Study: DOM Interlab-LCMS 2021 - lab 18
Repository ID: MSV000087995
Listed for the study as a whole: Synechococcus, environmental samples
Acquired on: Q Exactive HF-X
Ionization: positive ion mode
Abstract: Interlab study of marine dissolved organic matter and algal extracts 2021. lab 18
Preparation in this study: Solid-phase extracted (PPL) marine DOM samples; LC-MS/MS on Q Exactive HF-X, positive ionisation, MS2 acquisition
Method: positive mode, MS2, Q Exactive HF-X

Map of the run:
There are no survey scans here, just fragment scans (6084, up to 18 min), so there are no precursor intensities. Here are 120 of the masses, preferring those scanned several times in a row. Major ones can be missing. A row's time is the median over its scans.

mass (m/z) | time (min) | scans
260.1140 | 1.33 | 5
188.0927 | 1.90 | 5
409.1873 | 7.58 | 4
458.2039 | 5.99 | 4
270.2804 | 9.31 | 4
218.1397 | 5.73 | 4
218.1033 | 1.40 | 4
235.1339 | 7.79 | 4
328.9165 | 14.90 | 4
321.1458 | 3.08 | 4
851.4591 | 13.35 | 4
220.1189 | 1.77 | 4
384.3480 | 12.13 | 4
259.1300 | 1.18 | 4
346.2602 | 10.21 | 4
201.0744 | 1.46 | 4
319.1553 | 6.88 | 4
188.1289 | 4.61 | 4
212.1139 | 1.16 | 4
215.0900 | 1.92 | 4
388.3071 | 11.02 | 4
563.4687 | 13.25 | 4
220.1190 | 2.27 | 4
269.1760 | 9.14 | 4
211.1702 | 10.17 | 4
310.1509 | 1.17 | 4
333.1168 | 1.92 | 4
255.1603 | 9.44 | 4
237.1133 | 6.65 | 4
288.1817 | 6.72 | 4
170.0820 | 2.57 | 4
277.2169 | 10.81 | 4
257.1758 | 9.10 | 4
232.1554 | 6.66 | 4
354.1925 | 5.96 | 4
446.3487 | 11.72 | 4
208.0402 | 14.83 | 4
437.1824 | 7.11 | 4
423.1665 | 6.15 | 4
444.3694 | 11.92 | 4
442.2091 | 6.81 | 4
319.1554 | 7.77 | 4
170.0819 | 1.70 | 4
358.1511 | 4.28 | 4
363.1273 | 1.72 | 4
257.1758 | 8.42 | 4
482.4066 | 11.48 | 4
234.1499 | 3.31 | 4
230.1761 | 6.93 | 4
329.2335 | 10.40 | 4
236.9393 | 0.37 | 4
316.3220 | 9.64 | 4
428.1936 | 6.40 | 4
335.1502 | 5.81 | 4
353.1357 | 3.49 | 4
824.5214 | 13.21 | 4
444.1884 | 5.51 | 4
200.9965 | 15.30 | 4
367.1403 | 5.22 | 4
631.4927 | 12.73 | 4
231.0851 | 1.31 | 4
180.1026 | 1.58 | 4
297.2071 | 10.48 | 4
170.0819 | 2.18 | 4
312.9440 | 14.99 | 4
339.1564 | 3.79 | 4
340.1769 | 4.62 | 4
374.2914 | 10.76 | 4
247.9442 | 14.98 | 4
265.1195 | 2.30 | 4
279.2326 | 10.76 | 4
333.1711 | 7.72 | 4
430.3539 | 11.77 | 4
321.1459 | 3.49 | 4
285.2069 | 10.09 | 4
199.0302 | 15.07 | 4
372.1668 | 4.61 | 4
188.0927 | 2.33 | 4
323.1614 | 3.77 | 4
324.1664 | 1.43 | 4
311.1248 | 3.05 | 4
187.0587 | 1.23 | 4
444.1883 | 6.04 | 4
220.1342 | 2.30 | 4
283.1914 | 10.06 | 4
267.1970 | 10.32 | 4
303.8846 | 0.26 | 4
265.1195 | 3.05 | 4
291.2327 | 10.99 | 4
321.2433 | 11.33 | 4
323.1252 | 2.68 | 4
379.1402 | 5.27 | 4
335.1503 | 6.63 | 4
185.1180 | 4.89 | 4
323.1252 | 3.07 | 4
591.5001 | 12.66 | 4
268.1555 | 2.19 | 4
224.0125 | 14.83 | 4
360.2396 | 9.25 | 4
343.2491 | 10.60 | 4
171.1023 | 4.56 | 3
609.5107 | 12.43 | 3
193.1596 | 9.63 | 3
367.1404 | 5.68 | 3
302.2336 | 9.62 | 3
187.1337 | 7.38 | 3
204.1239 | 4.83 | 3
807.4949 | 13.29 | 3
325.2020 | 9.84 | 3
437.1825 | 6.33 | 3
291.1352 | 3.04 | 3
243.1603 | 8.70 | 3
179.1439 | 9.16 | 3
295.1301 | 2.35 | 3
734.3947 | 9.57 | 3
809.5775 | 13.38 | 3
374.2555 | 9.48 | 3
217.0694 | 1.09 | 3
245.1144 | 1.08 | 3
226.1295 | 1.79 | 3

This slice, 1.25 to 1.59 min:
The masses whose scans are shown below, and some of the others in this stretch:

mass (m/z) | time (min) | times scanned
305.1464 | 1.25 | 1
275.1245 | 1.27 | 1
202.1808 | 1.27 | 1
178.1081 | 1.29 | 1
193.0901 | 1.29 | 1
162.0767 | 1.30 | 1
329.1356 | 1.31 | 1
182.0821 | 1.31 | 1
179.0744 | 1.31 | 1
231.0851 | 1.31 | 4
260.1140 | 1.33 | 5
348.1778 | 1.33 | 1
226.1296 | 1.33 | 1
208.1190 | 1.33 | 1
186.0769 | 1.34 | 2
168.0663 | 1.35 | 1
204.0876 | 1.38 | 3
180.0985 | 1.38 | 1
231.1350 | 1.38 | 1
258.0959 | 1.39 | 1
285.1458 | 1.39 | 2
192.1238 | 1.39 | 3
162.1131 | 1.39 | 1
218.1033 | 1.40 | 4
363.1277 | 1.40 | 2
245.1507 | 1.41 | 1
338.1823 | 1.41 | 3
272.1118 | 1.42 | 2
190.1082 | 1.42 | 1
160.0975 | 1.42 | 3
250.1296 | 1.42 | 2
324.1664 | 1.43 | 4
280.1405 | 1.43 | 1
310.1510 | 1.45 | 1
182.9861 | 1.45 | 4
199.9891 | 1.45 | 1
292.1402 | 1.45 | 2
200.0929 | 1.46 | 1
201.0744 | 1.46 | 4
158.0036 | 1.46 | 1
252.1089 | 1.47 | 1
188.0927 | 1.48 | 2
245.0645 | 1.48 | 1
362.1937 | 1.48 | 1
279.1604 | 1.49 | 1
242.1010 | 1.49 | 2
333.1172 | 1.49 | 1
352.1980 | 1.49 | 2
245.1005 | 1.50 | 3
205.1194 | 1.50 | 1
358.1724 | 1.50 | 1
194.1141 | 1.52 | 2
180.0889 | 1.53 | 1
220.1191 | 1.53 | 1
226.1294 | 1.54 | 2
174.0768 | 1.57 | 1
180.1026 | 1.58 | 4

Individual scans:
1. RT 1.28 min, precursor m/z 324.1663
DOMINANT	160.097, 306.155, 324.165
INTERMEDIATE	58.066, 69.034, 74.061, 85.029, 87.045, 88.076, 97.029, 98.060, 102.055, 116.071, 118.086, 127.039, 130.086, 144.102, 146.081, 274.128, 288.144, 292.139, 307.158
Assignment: Ion C13H26NO8+, likely [M+H]+ of C13H25NO8; structure open. Estimated probability 0.83.
Assigned peaks:
- 58.066: C3H8N+
- 69.034: C4H5O+
- 74.061: C3H8NO+
- 85.029: C4H5O2+
- 87.045: C4H7O2+
- 88.076: C4H10NO+
- 97.029: C5H5O2+
- 98.060: C5H8NO+
- 102.055: C4H8NO2+
- 116.071: C5H10NO2+
- 118.086: C5H12NO2+
- 127.039: C6H7O3+
- 130.086: C6H12NO2+ loss of C7H14O6
- 144.102: C7H14NO2+ loss of C6H12O6
- 146.081: C6H12NO3+ loss of C7H14O5
- 160.097: C7H14NO3+ loss of C6H12O5
- 274.128: C12H20NO6+
- 288.144: C13H22NO6+ loss of 2 H2O
- 292.139: C12H22NO7+ loss of CH4O
- 306.155: C13H24NO7+ loss of H2O
- 324.165: precursor

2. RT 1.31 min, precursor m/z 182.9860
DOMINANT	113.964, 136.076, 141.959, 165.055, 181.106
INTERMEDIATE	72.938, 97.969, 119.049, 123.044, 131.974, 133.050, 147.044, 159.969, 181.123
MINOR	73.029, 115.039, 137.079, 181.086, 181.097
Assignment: Likely iron adduct ion: FeC5H7N2O2+. Estimated probability 0.77.

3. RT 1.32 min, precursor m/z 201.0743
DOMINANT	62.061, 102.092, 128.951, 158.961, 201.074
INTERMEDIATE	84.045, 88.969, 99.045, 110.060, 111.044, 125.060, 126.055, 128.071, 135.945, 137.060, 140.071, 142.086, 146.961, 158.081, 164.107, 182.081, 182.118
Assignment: Best ion formula, uncertain: C7H14NaO5+. This ion alone may not settle the call. Much of the strong signal is not assigned to this ion.

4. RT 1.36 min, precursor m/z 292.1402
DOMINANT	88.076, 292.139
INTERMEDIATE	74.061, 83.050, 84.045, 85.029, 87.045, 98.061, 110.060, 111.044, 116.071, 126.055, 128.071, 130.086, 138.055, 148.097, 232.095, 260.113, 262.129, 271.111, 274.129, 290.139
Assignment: Ion formula C12H22NO7+; adduct and structure open. Estimated probability 0.97.
Assigned peaks:
- 74.061: C3H8NO+
- 83.050: C5H7O+
- 84.045: C4H6NO+
- 85.029: C4H5O2+
- 87.045: C4H7O2+
- 88.076: C4H10NO+
- 98.061: C5H8NO+ loss of C7H14O6
- 110.060: C6H8NO+ loss of C6H14O6
- 111.044: C6H7O2+ loss of C6H15NO5
- 116.071: C5H10NO2+ loss of C7H12O5
- 126.055: C6H8NO2+ loss of C6H14O5
- 128.071: C6H10NO2+ loss of C6H12O5
- 130.086: C6H12NO2+ loss of C6H10O5
- 138.055: C7H8NO2+
- 148.097: C6H14NO3+ loss of C6H8O4
- 260.113: C11H18NO6+ loss of CH4O
- 262.129: C11H20NO6+ loss of CH2O
- 274.129: C12H20NO6+ loss of H2O
- 292.139: precursor

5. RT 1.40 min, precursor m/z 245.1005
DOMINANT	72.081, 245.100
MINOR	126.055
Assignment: Low-mass fragments fit 72.081 C4H10N+. No confident formula. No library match.

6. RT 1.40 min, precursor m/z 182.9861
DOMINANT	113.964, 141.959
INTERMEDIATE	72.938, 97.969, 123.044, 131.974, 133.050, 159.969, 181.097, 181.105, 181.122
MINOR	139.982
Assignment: Likely inorganic or metal-containing ion. Estimated probability 0.80.

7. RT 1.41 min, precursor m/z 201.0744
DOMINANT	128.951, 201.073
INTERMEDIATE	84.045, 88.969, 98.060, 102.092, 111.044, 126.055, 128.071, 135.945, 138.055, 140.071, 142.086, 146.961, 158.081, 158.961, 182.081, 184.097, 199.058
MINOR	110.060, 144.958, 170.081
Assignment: Best ion formula, uncertain: C7H14NaO5+. This ion alone may not settle the call. Much of the strong signal is not assigned to this ion.

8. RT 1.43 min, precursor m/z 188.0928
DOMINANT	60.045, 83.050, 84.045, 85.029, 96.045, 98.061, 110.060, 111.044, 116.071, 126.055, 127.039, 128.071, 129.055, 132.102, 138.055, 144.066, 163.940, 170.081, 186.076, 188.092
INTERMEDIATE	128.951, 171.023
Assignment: Ion formula C8H14NO4+; adduct and structure open. Estimated probability 1.00.
Assigned peaks:
- 60.045: C2H6NO+ loss of C6H8O3
- 83.050: C5H7O+ loss of C3H7NO3
- 84.045: C4H6NO+ loss of C4H8O3
- 85.029: C4H5O2+ loss of C4H9NO2
- 96.045: C5H6NO+ loss of C3H8O3
- 98.061: C5H8NO+ loss of C3H6O3
- 110.060: C6H8NO+ loss of C2H6O3
- 111.044: C6H7O2+ loss of C2H7NO2
- 116.071: C5H10NO2+ loss of C3H4O2
- 126.055: C6H8NO2+ loss of C2H6O2
- 127.039: C6H7O3+ loss of C2H7NO
- 128.071: C6H10NO2+ loss of C2H4O2
- 129.055: C6H9O3+ loss of C2H5NO
- 132.102: C6H14NO2+ loss of C2O2
- 138.055: C7H8NO2+
- 144.066: C6H10NO3+ loss of C2H4O
- 170.081: C8H12NO3+ loss of H2O
- 188.092: precursor

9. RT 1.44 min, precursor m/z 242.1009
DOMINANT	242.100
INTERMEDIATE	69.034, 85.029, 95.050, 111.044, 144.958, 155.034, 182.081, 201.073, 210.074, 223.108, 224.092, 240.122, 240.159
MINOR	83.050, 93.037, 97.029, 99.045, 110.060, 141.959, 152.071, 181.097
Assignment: Ion C9H17NNaO5+, likely [M+Na]+ of C9H17NO5; structure open. This ion alone may not settle the call. Estimated probability 0.82.
Assigned peaks:
- 69.034: C4H5O+ loss of C5H12NNaO4
- 83.050: C5H7O+ loss of C4H10NNaO4
- 85.029: C4H5O2+ loss of C5H12NNaO3
- 95.050: C6H7O+
- 97.029: C5H5O2+
- 99.045: C5H7O2+ loss of C4H10NNaO3
- 110.060: C6H8NO+
- 111.044: C6H7O2+
- 152.071: C8H10NO2+
- 155.034: C7H7O4+
- 182.081: C9H12NO3+
- 201.073: C7H14NaO5+ loss of C2H3N
- 210.074: C8H13NNaO4+ loss of CH4O
- 242.100: precursor

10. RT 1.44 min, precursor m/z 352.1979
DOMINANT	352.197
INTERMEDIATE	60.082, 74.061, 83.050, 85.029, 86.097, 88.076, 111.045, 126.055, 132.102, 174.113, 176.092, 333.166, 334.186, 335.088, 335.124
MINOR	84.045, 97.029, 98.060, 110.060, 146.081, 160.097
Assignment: Ion formula C15H30NO8+; adduct and structure open. This scan alone may not settle the call. Estimated probability 0.96.
Assigned peaks:
- 60.082: C3H10N+
- 74.061: C3H8NO+
- 83.050: C5H7O+
- 84.045: C4H6NO+
- 85.029: C4H5O2+
- 86.097: C5H12N+
- 88.076: C4H10NO+
- 97.029: C5H5O2+
- 98.060: C5H8NO+
- 110.060: C6H8NO+
- 111.045: C6H7O2+
- 126.055: C6H8NO2+
- 132.102: C6H14NO2+
- 146.081: C6H12NO3+
- 160.097: C7H14NO3+ loss of C8H16O5
- 174.113: C8H16NO3+ loss of C7H14O5
- 176.092: C7H14NO4+ loss of C8H16O4
- 334.186: C15H28NO7+ loss of H2O
- 352.197: precursor

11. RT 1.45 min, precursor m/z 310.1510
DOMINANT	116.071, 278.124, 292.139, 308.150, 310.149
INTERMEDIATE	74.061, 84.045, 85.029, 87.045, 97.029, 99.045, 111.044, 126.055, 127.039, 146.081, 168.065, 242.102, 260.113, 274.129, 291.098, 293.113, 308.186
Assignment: Best ion formula, uncertain: C12H24NO8+. Estimated probability 0.90.
Assigned peaks:
- 74.061: C3H8NO+
- 84.045: C4H6NO+
- 85.029: C4H5O2+
- 87.045: C4H7O2+
- 97.029: C5H5O2+
- 99.045: C5H7O2+
- 111.044: C6H7O2+
- 116.071: C5H10NO2+ loss of C7H14O6
- 126.055: C6H8NO2+
- 127.039: C6H7O3+
- 146.081: C6H12NO3+ loss of C6H12O5
- 168.065: C8H10NO3+
- 242.102: C11H16NO5+
- 260.113: C11H18NO6+
- 274.129: C12H20NO6+ loss of 2 H2O
- 278.124: C11H20NO7+ loss of CH4O
- 292.139: C12H22NO7+ loss of H2O
- 310.149: precursor

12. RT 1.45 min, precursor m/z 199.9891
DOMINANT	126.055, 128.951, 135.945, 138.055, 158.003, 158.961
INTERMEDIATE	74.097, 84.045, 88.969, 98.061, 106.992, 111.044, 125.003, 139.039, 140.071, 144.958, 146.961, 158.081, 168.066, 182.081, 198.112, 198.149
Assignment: Likely iron adduct ion: FeC5H8N2O3+. Estimated probability 0.94.

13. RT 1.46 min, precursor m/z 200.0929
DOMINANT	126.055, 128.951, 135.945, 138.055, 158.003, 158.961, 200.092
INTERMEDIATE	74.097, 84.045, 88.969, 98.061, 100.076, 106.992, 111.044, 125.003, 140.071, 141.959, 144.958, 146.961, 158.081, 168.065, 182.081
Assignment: Ion formula C9H14NO4+; adduct and structure open. This ion alone may not settle the call.

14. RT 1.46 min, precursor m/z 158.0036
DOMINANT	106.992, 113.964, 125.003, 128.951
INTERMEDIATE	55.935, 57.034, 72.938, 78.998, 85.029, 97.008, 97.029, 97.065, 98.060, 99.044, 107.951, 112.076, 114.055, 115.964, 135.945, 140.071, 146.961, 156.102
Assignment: Low-mass fragments fit 97.029 C5H5O2+, 85.029 C4H5O2+. No confident formula. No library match.

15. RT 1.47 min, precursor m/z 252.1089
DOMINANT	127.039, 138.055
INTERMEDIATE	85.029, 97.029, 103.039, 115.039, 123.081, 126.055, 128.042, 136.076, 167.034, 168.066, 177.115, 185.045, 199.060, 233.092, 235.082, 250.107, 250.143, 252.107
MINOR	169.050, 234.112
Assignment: Ion formula C9H18NO7+; adduct and structure open. Estimated probability 1.00.
Assigned peaks:
- 85.029: C4H5O2+ loss of C5H13NO5
- 97.029: C5H5O2+
- 103.039: C4H7O3+ loss of C5H11NO4
- 115.039: C5H7O3+ loss of C4H11NO4
- 123.081: C8H11O+
- 127.039: C6H7O3+
- 167.034: C8H7O4+
- 168.066: C8H10NO3+
- 169.050: C8H9O4+
- 185.045: C8H9O5+
- 199.060: C9H11O5+ loss of 2 H2O + NH3
- 235.082: C9H15O7+ loss of NH3
- 252.107: precursor

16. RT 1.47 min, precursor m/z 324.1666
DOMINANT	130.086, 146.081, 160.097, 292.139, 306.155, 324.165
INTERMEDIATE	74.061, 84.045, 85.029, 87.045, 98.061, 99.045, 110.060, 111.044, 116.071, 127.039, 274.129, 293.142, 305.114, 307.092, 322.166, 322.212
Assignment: Ion formula C13H26NO8+; adduct and structure open. Estimated probability 0.99. Class: Organooxygen compounds.
Assigned peaks:
- 74.061: C3H8NO+
- 84.045: C4H6NO+
- 85.029: C4H5O2+
- 87.045: C4H7O2+
- 98.061: C5H8NO+
- 99.045: C5H7O2+
- 110.060: C6H8NO+
- 111.044: C6H7O2+
- 116.071: C5H10NO2+
- 127.039: C6H7O3+
- 130.086: C6H12NO2+ loss of C7H14O6
- 146.081: C6H12NO3+ loss of C7H14O5
- 160.097: C7H14NO3+ loss of C6H12O5
- 274.129: C12H20NO6+
- 292.139: C12H22NO7+ loss of CH4O
- 306.155: C13H24NO7+ loss of H2O
- 324.165: precursor

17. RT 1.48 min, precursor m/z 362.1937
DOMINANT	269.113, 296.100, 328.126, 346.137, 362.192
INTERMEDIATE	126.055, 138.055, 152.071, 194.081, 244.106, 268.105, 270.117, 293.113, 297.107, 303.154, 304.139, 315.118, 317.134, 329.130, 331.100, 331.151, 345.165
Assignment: Likely calcium adduct ion: CaC15H34N2O3S+. Estimated probability 0.67.

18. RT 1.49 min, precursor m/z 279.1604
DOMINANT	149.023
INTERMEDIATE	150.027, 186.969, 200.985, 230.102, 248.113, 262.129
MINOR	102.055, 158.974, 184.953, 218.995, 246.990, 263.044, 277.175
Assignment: Ion C16H23O4+, likely [M+H]+ of C16H22O4; structure open. Estimated probability 0.89. Class: Benzene and substituted derivatives.
Chance of each structure for C16H22O4 [M+H]+:
- Dibutyl phthalate, CCCCOC(=O)c1ccccc1C(=O)OCCCC (0.32)
- Diisobutyl phthalate, CC(C)COC(=O)c1ccccc1C(=O)OCC(C)C (0.06)
- something else (0.62)
Assigned peaks:
- 149.023: C8H5O3+ loss of C8H18O

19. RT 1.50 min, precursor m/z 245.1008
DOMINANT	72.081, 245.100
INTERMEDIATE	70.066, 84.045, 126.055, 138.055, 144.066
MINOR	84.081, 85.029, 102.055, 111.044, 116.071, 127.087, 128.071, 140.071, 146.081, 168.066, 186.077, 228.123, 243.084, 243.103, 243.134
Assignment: Low-mass fragments fit 116.071 C5H10NO2+, 102.055 C4H8NO2+, 85.029 C4H5O2+, 84.081 C5H10N+, 84.045 C4H6NO+, 72.081 C4H10N+, 70.066 C4H8N+. Often a marker: 70.066 (proline immonium); isomers are possible. No confident formula. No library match.

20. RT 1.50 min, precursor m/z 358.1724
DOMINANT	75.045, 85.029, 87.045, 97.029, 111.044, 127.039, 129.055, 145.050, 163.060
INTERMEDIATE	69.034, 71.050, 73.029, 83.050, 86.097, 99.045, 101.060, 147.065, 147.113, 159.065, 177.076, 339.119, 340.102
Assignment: Ion C13H28NO10+, likely [M+NH4]+ of C13H24O10; structure open. Estimated probability 0.95. Class: Organooxygen compounds.
Assigned peaks:
- 69.034: C4H5O+
- 71.050: C4H7O+
- 73.029: C3H5O2+
- 75.045: C3H7O2+
- 83.050: C5H7O+
- 85.029: C4H5O2+
- 87.045: C4H7O2+
- 97.029: C5H5O2+
- 99.045: C5H7O2+
- 101.060: C5H9O2+
- 111.044: C6H7O2+
- 127.039: C6H7O3+
- 129.055: C6H9O3+
- 145.050: C6H9O4+
- 147.065: C6H11O4+
- 159.065: C7H11O4+
- 163.060: C6H11O5+ loss of C7H17NO5
- 177.076: C7H13O5+ loss of C6H15NO5

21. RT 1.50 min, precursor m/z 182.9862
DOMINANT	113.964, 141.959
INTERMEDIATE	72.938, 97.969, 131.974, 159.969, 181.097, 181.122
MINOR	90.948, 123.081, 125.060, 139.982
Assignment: Likely inorganic or metal-containing ion. Estimated probability 0.80.

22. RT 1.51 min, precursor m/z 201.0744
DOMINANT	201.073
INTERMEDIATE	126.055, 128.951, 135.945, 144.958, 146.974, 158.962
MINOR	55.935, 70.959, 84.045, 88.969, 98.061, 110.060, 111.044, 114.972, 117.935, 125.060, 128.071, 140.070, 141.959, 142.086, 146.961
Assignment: Ion formula C7H14NaO5+; adduct and structure open. This ion alone may not settle the call.

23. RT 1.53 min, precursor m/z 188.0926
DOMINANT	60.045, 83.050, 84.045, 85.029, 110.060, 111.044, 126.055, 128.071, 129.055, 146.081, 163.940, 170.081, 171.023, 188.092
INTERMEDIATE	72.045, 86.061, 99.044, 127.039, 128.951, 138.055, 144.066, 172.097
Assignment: Ion formula C8H14NO4+; adduct and structure open. May be an in-source fragment. Estimated probability 1.00.
Assigned peaks:
- 60.045: C2H6NO+ loss of C6H8O3
- 72.045: C3H6NO+ loss of C5H8O3
- 83.050: C5H7O+ loss of C3H7NO3
- 84.045: C4H6NO+ loss of C4H8O3
- 85.029: C4H5O2+ loss of C4H9NO2
- 86.061: C4H8NO+ loss of C4H6O3
- 99.044: C5H7O2+ loss of C3H7NO2
- 110.060: C6H8NO+ loss of C2H6O3
- 111.044: C6H7O2+ loss of C2H7NO2
- 126.055: C6H8NO2+ loss of C2H6O2
- 127.039: C6H7O3+ loss of C2H7NO
- 128.071: C6H10NO2+ loss of C2H4O2
- 129.055: C6H9O3+ loss of C2H5NO
- 138.055: C7H8NO2+
- 144.066: C6H10NO3+ loss of C2H4O
- 146.081: C6H12NO3+ loss of C2H2O
- 170.081: C8H12NO3+ loss of H2O
- 188.092: precursor

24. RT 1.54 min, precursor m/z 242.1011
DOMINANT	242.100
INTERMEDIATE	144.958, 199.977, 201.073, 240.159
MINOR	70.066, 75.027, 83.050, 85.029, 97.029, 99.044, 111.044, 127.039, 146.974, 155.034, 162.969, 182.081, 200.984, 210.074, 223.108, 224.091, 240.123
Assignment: Ion formula C9H17NNaO5+; adduct and structure open. This ion alone may not settle the call.

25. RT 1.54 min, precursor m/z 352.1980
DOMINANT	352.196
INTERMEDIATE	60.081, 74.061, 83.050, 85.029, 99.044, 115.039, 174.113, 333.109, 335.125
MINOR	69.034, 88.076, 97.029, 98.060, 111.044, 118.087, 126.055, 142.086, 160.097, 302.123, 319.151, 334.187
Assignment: Ion formula C15H30NO8+; adduct and structure open. Estimated probability 0.98.
Assigned peaks:
- 60.081: C3H10N+
- 69.034: C4H5O+
- 74.061: C3H8NO+
- 83.050: C5H7O+
- 85.029: C4H5O2+
- 88.076: C4H10NO+
- 97.029: C5H5O2+
- 98.060: C5H8NO+
- 99.044: C5H7O2+
- 111.044: C6H7O2+
- 115.039: C5H7O3+
- 118.087: C5H12NO2+
- 126.055: C6H8NO2+
- 142.086: C7H12NO2+
- 160.097: C7H14NO3+ loss of C8H16O5
- 174.113: C8H16NO3+ loss of C7H14O5
- 334.187: C15H28NO7+ loss of H2O
- 352.196: precursor

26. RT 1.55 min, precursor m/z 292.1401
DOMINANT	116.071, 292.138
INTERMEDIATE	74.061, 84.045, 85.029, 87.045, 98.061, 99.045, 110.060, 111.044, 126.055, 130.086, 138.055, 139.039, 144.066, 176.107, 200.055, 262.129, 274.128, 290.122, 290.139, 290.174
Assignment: Best ion formula, uncertain: C12H22NO7+. Estimated probability 0.74.
Assigned peaks:
- 74.061: C3H8NO+
- 84.045: C4H6NO+
- 85.029: C4H5O2+
- 87.045: C4H7O2+
- 98.061: C5H8NO+ loss of C7H14O6
- 99.045: C5H7O2+ loss of C7H15NO5
- 110.060: C6H8NO+ loss of C6H14O6
- 111.044: C6H7O2+ loss of C6H15NO5
- 116.071: C5H10NO2+ loss of C7H12O5
- 126.055: C6H8NO2+ loss of C6H14O5
- 130.086: C6H12NO2+ loss of C6H10O5
- 138.055: C7H8NO2+
- 139.039: C7H7O3+
- 144.066: C6H10NO3+ loss of C6H12O4
- 176.107: C11H14NO+
- 262.129: C11H20NO6+ loss of CH2O
- 274.128: C12H20NO6+ loss of H2O
- 292.138: precursor

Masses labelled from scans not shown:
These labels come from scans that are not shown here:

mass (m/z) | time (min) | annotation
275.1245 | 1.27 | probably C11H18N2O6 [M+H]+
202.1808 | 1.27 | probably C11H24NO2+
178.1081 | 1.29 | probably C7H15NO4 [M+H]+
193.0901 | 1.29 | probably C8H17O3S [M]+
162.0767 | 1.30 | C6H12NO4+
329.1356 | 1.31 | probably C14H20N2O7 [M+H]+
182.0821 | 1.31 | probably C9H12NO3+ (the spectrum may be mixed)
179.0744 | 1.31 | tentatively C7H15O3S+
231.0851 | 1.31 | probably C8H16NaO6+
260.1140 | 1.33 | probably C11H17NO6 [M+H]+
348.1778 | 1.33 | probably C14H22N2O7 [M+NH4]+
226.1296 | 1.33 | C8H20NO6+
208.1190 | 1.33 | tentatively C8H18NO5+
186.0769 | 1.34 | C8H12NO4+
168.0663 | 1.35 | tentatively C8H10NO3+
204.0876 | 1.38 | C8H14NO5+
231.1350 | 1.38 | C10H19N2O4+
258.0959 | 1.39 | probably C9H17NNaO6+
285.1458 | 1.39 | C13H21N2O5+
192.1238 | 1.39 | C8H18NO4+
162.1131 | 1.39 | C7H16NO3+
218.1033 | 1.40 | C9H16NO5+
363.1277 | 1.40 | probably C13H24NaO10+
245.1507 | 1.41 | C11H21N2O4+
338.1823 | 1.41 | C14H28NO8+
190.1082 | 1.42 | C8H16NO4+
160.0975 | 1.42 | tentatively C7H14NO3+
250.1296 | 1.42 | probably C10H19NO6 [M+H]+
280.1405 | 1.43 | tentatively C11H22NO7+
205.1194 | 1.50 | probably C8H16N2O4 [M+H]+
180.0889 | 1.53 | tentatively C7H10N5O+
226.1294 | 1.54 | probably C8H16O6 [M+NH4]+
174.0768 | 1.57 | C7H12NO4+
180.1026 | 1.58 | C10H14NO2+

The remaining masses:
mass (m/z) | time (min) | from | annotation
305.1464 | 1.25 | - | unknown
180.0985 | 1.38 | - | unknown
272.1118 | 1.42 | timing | probably [M+Na]+ of the molecule that gives 250.1296 (C10H19NO6)
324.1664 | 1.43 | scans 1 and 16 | probably C13H25NO8 [M+H]+
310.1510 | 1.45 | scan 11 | tentatively C12H24NO8+
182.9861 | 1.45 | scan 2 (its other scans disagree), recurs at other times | probably an iron adduct ion (perhaps background, or a peak's tail)
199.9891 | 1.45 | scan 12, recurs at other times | probably an iron adduct ion (perhaps background, or a peak's tail)
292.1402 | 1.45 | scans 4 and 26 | C12H22NO7+
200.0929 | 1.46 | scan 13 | probably C9H14NO4+
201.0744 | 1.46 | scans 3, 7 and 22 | tentatively C7H14NaO5+ (the spectrum may be mixed)
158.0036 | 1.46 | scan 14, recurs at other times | unknown (perhaps background, or a peak's tail)
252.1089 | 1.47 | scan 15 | C9H18NO7+
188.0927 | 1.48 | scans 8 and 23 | C8H14NO4+
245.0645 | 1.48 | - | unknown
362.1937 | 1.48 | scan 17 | probably a calcium adduct ion
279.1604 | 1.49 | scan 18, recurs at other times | probably C16H22O4 [M+H]+ (perhaps background, or a peak's tail)
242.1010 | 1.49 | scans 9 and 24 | probably C9H17NO5 [M+Na]+
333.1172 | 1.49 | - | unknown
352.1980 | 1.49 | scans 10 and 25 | probably C15H30NO8+
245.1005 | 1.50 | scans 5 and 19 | unknown
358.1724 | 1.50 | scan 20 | probably C13H24O10 [M+NH4]+
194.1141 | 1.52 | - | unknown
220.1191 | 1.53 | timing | probably [M+H]+ of the molecule that gives 242.1010 (C9H17NO5)

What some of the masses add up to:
- At 1.42 min, 2 masses probably come from one molecule, C10H19NO6: 250.1296 [M+H]+ and 272.1118 [M+Na]+.
- At 1.49 min, 2 masses probably come from one molecule, C9H17NO5: 242.1010 [M+Na]+ and 220.1191 [M+H]+.